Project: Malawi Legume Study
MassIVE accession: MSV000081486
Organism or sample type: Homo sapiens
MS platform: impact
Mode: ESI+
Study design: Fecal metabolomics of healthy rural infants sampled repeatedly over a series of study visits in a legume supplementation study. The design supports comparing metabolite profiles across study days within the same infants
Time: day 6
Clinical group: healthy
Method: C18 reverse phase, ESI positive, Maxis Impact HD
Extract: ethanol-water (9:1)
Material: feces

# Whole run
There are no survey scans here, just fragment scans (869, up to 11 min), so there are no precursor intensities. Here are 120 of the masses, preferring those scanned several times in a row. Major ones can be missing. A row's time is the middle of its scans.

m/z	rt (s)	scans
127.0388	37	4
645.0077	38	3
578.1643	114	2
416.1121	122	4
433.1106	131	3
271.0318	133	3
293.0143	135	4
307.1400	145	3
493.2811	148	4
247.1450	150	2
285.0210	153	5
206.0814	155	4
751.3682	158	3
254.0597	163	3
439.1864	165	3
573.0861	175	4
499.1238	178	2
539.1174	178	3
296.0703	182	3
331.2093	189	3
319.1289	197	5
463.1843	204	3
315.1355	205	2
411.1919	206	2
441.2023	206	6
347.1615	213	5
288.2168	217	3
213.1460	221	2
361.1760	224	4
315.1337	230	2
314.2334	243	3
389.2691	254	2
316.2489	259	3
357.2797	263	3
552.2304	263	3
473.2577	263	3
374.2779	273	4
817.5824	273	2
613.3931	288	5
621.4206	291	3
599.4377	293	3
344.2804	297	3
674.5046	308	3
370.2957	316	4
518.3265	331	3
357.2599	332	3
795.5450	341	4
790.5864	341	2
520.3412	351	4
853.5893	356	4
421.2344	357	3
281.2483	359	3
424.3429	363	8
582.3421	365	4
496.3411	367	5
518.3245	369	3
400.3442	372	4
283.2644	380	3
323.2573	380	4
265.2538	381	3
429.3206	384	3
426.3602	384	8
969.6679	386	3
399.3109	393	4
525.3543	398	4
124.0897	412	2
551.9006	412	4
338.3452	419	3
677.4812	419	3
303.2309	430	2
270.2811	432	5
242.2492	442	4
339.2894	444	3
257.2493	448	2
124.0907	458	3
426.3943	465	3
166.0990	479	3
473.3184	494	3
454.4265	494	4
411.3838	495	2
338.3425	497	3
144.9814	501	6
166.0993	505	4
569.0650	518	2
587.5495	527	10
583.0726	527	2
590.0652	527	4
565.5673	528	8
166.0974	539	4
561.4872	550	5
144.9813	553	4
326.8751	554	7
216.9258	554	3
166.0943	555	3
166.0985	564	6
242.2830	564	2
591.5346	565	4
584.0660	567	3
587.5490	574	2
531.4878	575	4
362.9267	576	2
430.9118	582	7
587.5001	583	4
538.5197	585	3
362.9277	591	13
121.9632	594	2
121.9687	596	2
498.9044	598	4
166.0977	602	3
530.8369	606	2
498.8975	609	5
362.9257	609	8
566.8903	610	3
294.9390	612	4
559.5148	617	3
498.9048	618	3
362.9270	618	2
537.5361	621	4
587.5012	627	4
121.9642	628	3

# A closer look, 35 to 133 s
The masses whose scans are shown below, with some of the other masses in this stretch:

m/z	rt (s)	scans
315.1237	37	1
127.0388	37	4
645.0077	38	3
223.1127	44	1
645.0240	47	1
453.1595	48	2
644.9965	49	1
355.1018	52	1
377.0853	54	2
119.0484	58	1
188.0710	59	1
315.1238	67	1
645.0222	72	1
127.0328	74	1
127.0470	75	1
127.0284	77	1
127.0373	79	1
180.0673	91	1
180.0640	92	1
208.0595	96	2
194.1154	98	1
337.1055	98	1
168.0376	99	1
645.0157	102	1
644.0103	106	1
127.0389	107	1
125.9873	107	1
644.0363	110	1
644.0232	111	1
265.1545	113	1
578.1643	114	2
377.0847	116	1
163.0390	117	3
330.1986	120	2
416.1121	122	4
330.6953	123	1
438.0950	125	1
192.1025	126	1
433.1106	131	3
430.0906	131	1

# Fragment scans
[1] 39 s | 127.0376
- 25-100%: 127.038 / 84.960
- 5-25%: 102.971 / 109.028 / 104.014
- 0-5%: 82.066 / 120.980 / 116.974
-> Reads as inorganic or metal-containing ion. (p = 0.80)

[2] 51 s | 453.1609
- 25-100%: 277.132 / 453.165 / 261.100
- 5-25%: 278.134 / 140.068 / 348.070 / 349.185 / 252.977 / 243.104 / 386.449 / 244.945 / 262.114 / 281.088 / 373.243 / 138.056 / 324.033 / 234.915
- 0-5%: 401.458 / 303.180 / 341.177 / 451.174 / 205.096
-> Likely formula C19H24N4O9 ([M+H]+, ion C19H25N4O9+). A better scan would help confirm this. (p = 0.77).
Assigned peaks: 138.056: C7H8NO2+ | 261.100: C12H13N4O3+ | 348.070: C16H14NO8+ | 453.165: precursor

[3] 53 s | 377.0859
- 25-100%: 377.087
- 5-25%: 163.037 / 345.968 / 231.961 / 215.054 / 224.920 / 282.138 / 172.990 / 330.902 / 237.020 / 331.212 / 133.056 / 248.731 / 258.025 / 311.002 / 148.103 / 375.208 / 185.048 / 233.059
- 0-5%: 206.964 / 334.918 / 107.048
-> Tentative composition C16H18NaO9+. A better scan would help confirm this.

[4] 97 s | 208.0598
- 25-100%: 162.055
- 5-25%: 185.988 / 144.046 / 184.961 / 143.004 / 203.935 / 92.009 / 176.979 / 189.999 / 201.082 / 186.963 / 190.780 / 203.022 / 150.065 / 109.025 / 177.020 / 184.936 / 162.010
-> Tentative composition C10H10NO4+. (p = 0.55).
Assigned peaks: 144.046: C9H6NO+ loss of CH2O2 + H2O | 162.055: C9H8NO2+ loss of CH2O2 | 177.020: C9H5O4+ loss of CH5N

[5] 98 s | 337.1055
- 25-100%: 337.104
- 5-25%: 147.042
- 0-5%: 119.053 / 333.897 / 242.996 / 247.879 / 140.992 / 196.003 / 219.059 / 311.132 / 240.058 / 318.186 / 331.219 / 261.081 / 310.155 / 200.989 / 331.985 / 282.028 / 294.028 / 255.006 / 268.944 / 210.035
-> Ion formula C18H18NaO5+; adduct and structure open. Another ion of the same compound would help confirm this.

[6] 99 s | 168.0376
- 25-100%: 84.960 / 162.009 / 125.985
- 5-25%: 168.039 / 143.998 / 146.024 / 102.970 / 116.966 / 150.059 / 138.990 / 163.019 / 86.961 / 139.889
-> Reads as inorganic or metal-containing ion. A better scan would help confirm this. (p = 0.68)

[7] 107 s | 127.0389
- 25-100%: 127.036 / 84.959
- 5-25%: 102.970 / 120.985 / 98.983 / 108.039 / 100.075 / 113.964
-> Reads as inorganic or metal-containing ion. (p = 0.80)

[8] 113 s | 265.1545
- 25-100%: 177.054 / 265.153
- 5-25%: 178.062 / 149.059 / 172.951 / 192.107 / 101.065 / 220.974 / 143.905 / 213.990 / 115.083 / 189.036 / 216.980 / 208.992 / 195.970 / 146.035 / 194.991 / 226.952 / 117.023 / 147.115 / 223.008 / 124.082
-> Tentatively Feruloylputrescine, COc1cc(C=CC(=O)NCCCCN)ccc1O or a related isomer (C14H20N2O3, [M+H]+). (p = 0.56).
Candidates for C14H20N2O3 [M+H]+, with the chance of each: Feruloylputrescine, COc1cc(C=CC(=O)NCCCCN)ccc1O: 0.45 | COc1ccc(C=CC(=O)NCCCCN)cc1O: 0.05 | not listed: 0.50
Assigned peaks: 149.059: C9H9O2+ | 177.054: C10H9O3+ loss of C4H12N2 | 265.153: precursor

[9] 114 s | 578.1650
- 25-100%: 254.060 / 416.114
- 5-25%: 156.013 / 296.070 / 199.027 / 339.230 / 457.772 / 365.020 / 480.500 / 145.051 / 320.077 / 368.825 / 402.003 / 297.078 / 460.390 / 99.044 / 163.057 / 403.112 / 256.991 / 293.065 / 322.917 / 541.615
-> Tentative composition C22H32N3O13S+. (p = 0.56). Class: Benzene and substituted derivatives.
Candidates for C22H31N3O13S [M+H]+, with the chance of each: Cc1cc(NS(=O)(=O)c2ccc(NC3OC(CO)C(O)C(OC4OC(CO)C(O)C(O)C4O)C3O)cc2)no1 (in silico): 0.11 | Cc1cc(NS(=O)(=O)c2ccc(NC3OC(COC4OC(CO)C(O)C(O)C4O)C(O)C(O)C3O)cc2)no1 (in silico): 0.03 | not listed: 0.86
Assigned peaks: 99.044: C5H7O2+ | 156.013: C6H6NO2S+ | 163.057: C10H11S+ | 199.027: C5H11O6S+ | 254.060: C10H12N3O3S+ | 365.020: C12H13O11S+ | 402.003: C12H8N3O13+

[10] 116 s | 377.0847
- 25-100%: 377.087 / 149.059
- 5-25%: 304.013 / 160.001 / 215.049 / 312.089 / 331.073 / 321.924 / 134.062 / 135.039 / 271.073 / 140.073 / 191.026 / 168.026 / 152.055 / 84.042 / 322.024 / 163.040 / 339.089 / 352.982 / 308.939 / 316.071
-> Tentative composition C16H18NaO9+. A better scan would help confirm this.

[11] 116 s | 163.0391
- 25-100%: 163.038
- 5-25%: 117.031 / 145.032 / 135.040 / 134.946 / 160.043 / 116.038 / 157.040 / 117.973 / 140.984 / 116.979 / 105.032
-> Likely formula C9H6O3 ([M+H]+, ion C9H7O3+).

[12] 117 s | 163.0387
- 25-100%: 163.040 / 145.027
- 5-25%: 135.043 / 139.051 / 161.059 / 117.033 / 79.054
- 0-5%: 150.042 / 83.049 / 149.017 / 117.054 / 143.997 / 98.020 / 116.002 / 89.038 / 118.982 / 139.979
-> Likely formula C9H6O3 ([M+H]+, ion C9H7O3+).

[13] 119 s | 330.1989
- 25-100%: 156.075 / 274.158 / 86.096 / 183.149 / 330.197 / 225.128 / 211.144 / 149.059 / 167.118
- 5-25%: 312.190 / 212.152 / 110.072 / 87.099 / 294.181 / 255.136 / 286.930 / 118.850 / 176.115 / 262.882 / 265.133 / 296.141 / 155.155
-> Mass differences fit H2O to 312.190. Fragments with one fitting formula: 155.155 C9H19N2+, 86.096 C5H12N+. Commonly read as 86.096 (leucine or isoleucine immonium), though other structures fit. No formula scored well. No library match.

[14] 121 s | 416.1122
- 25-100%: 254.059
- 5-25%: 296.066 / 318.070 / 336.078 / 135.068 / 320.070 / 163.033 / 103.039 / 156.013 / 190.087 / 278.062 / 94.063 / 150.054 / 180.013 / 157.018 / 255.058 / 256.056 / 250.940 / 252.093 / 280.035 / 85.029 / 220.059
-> [M+H]+ of C16H21N3O8S, probably Cc1cc(NS(=O)(=O)c2ccc(NC3OC(CO)C(O)C(O)C3O)cc2)no1. (p = 0.73).
Candidates for C16H21N3O8S [M+H]+, with the chance of each: Cc1cc(NS(=O)(=O)c2ccc(NC3OC(CO)C(O)C(O)C3O)cc2)no1: 0.73 | not listed: 0.27
Assigned peaks: 85.029: C4H5O2+ | 103.039: C4H7O3+ | 156.013: C6H6NO2S+ | 157.018: C3H9O5S+ | 163.033: C8H7N2S+ | 180.013: C4H6NO7+ | 190.087: C11H12NO2+ | 220.059: C11H10NO4+ | 254.059: C10H12N3O3S+ (*Nc1ccc(S(=O)(=O)Nc2cc(C)on2)cc1) | 255.058: C14H11N2OS+ | 296.066: C15H10N3O4+ | 318.070: C14H12N3O6+ | 320.070: C14H14N3O4S+

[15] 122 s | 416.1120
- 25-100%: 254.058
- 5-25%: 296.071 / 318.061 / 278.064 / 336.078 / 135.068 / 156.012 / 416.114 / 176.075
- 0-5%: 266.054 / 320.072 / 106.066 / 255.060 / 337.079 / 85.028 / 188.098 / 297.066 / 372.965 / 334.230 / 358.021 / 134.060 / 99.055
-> [M+H]+ of C16H21N3O8S; best candidate, uncertain: Cc1cc(NS(=O)(=O)c2ccc(NC3OC(CO)C(O)C(O)C3O)cc2)no1. (p = 0.67).
Candidates for C16H21N3O8S [M+H]+, with the chance of each: Cc1cc(NS(=O)(=O)c2ccc(NC3OC(CO)C(O)C(O)C3O)cc2)no1: 0.67 | not listed: 0.33
Assigned peaks: 85.028: C4H5O2+ | 106.066: C7H8N+ | 156.012: C6H6NO2S+ | 176.075: C7H14NO2S+ | 296.071: C12H14N3O4S+ | 297.066: C10H17O8S+ | 318.061: C15H12NO7+ | 320.072: C14H14N3O4S+ | 416.114: precursor

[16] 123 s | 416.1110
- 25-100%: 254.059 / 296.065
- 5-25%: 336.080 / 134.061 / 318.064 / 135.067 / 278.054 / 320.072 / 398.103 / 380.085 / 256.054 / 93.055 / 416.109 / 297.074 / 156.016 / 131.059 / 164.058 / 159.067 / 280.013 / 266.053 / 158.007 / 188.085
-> [M+H]+ of C16H21N3O8S, probably Cc1cc(NS(=O)(=O)c2ccc(NC3OC(CO)C(O)C(O)C3O)cc2)no1. (p = 0.73).
Candidates for C16H21N3O8S [M+H]+, with the chance of each: Cc1cc(NS(=O)(=O)c2ccc(NC3OC(CO)C(O)C(O)C3O)cc2)no1: 0.73 | not listed: 0.27
Assigned peaks: 93.055: C3H9O3+ | 131.059: C8H7N2+ | 134.061: C8H8NO+ | 188.085: C7H14N3OS+ | 254.059: C10H12N3O3S+ (*Nc1ccc(S(=O)(=O)Nc2cc(C)on2)cc1) | 256.054: C13H10N3OS+ | 280.013: C8H10NO8S+ | 296.065: C15H10N3O4+ | 320.072: C14H14N3O4S+ | 398.103: C16H20N3O7S+ loss of H2O | 416.109: precursor

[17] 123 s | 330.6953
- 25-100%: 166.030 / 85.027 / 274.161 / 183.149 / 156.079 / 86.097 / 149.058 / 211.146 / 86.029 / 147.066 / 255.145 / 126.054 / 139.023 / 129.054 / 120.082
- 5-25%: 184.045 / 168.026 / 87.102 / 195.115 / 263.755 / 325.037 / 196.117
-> Fragments with one fitting formula: 120.082 C8H10N+, 86.097 C5H12N+. Commonly read as 120.082 (phenylalanine immonium), 86.097 (leucine or isoleucine immonium), though other structures fit. No formula scored well. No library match.

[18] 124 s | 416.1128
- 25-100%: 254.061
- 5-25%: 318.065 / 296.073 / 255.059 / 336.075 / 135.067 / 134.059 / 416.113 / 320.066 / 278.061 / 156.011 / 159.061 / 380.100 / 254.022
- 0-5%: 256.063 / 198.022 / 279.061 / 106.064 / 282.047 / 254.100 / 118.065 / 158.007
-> [M+H]+ of C16H21N3O8S; best candidate, uncertain: Cc1cc(NS(=O)(=O)c2ccc(NC3OC(CO)C(O)C(O)C3O)cc2)no1. (p = 0.67). Class: Benzene and substituted derivatives.
Candidates for C16H21N3O8S [M+H]+, with the chance of each: Cc1cc(NS(=O)(=O)c2ccc(NC3OC(CO)C(O)C(O)C3O)cc2)no1: 0.67 | not listed: 0.33
Assigned peaks: 134.059: C8H8NO+ | 135.067: C5H11O4+ | 156.011: C6H6NO2S+ | 198.022: C8H8NO3S+ | 254.061: C10H12N3O3S+ | 255.059: C14H11N2OS+ | 318.065: C12H16NO7S+ loss of C4H6N2O | 336.075: C12H18NO8S+ loss of C4H4N2 | 416.113: precursor

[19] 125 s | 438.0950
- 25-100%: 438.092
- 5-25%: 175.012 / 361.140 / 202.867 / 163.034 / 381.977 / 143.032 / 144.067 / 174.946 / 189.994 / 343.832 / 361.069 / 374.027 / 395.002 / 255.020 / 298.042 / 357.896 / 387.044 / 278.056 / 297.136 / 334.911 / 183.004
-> Appears at about the same time as scan 14, and the two masses fit one molecule, C16H21N3O8S, as [M+H]+ there and [M+Na]+ here. [M+Na]+ of C16H21N3O8S; best candidate, uncertain: Cc1cc(NS(=O)(=O)c2ccc(NC3OC(CO)C(O)C(O)C3O)cc2)no1. Another ion of the same compound would help confirm this. (p = 0.65).
Assigned peaks: 143.032: C4H8NaO4+ | 144.067: C6H10NO3+ | 175.012: C6H4N2NaO3+ | 189.994: C7H5NNaO2S+ | 255.020: C11H8N2NaO2S+ | 297.136: C15H21O6+ | 438.092: precursor

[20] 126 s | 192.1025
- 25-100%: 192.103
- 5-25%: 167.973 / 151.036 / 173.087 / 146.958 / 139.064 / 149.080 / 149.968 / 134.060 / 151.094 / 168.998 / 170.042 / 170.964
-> Tentative composition C11H14NO2+.

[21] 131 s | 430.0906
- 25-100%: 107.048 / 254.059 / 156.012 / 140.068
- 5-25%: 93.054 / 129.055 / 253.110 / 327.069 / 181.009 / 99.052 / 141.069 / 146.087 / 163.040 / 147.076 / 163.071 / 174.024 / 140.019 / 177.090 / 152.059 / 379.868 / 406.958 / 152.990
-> [M+H]+ of C16H19N3O9S; best candidate, uncertain: Cc1cc(N(C2OC(C(=O)O)C(O)C(O)C2O)S(=O)(=O)c2ccc(N)cc2)no1. A better scan would help confirm this. (p = 0.62).
Candidates for C16H19N3O9S [M+H]+, with the chance of each: Cc1cc(N(C2OC(C(=O)O)C(O)C(O)C2O)S(=O)(=O)c2ccc(N)cc2)no1: 0.62 | Cc1cc(N(C(=O)C2OC(O)C(O)C(O)C2O)S(=O)(=O)c2ccc(N)cc2)no1: 0.03 | not listed: 0.35
Assigned peaks: 93.054: C3H9O3+ | 107.048: C7H7O+ | 129.055: C6H9O3+ | 140.019: C2H6NO6+ | 147.076: C5H11N2O3+ | 156.012: C6H6NO2S+ | 163.040: C9H7O3+ | 163.071: C5H11N2O4+ | 174.024: C2H8NO8+ | 181.009: C3H5N2O7+ | 254.059: C10H12N3O3S+

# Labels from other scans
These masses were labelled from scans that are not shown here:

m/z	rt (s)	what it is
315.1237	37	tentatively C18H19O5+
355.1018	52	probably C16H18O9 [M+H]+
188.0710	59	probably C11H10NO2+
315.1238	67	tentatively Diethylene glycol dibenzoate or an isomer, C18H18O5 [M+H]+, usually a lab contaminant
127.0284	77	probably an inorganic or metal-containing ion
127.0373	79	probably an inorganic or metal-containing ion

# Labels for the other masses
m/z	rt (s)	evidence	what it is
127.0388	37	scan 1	probably an inorganic or metal-containing ion
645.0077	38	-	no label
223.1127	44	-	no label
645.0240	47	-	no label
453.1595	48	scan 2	probably C19H24N4O9 [M+H]+
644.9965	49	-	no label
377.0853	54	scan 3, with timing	probably [M+Na]+ of the molecule that gives 355.1018 (C16H18O9)
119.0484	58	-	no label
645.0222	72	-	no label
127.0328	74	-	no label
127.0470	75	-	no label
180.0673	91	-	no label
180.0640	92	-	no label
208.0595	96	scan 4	tentatively C10H10NO4+
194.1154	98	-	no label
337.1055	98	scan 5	probably C18H18NaO5+
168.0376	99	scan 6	probably an inorganic or metal-containing ion
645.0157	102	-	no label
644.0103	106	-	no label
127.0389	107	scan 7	probably an inorganic or metal-containing ion
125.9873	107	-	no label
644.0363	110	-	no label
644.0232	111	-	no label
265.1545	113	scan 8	tentatively Feruloylputrescine or an isomer, C14H20N2O3 [M+H]+
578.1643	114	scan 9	tentatively C22H32N3O13S+
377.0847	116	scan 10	tentatively C16H18NaO9+
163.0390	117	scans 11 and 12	probably C9H6O3 [M+H]+
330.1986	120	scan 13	no label
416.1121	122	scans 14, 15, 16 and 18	likely Cc1cc(NS(=O)(=O)c2ccc(NC3OC(CO)C(O)C(O)C3O)cc2)no1, C16H21N3O8S [M+H]+
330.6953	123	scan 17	no label
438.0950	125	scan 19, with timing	probably [M+Na]+ of the molecule that gives 416.1121 (C16H21N3O8S)
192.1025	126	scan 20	tentatively C11H14NO2+
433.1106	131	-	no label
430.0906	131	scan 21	tentatively Cc1cc(N(C2OC(C(=O)O)C(O)C(O)C2O)S(=O)(=O)c2ccc(N)cc2)no1, C16H19N3O9S [M+H]+

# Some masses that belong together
- At 52 s, 2 masses probably come from one molecule, C16H18O9: 355.1018 [M+H]+ and 377.0853 [M+Na]+.
- At 122 s, 2 masses probably come from one molecule, likely Cc1cc(NS(=O)(=O)c2ccc(NC3OC(CO)C(O)C(O)C3O)cc2)no1 (C16H21N3O8S): 416.1121 [M+H]+ and 438.0950 [M+Na]+.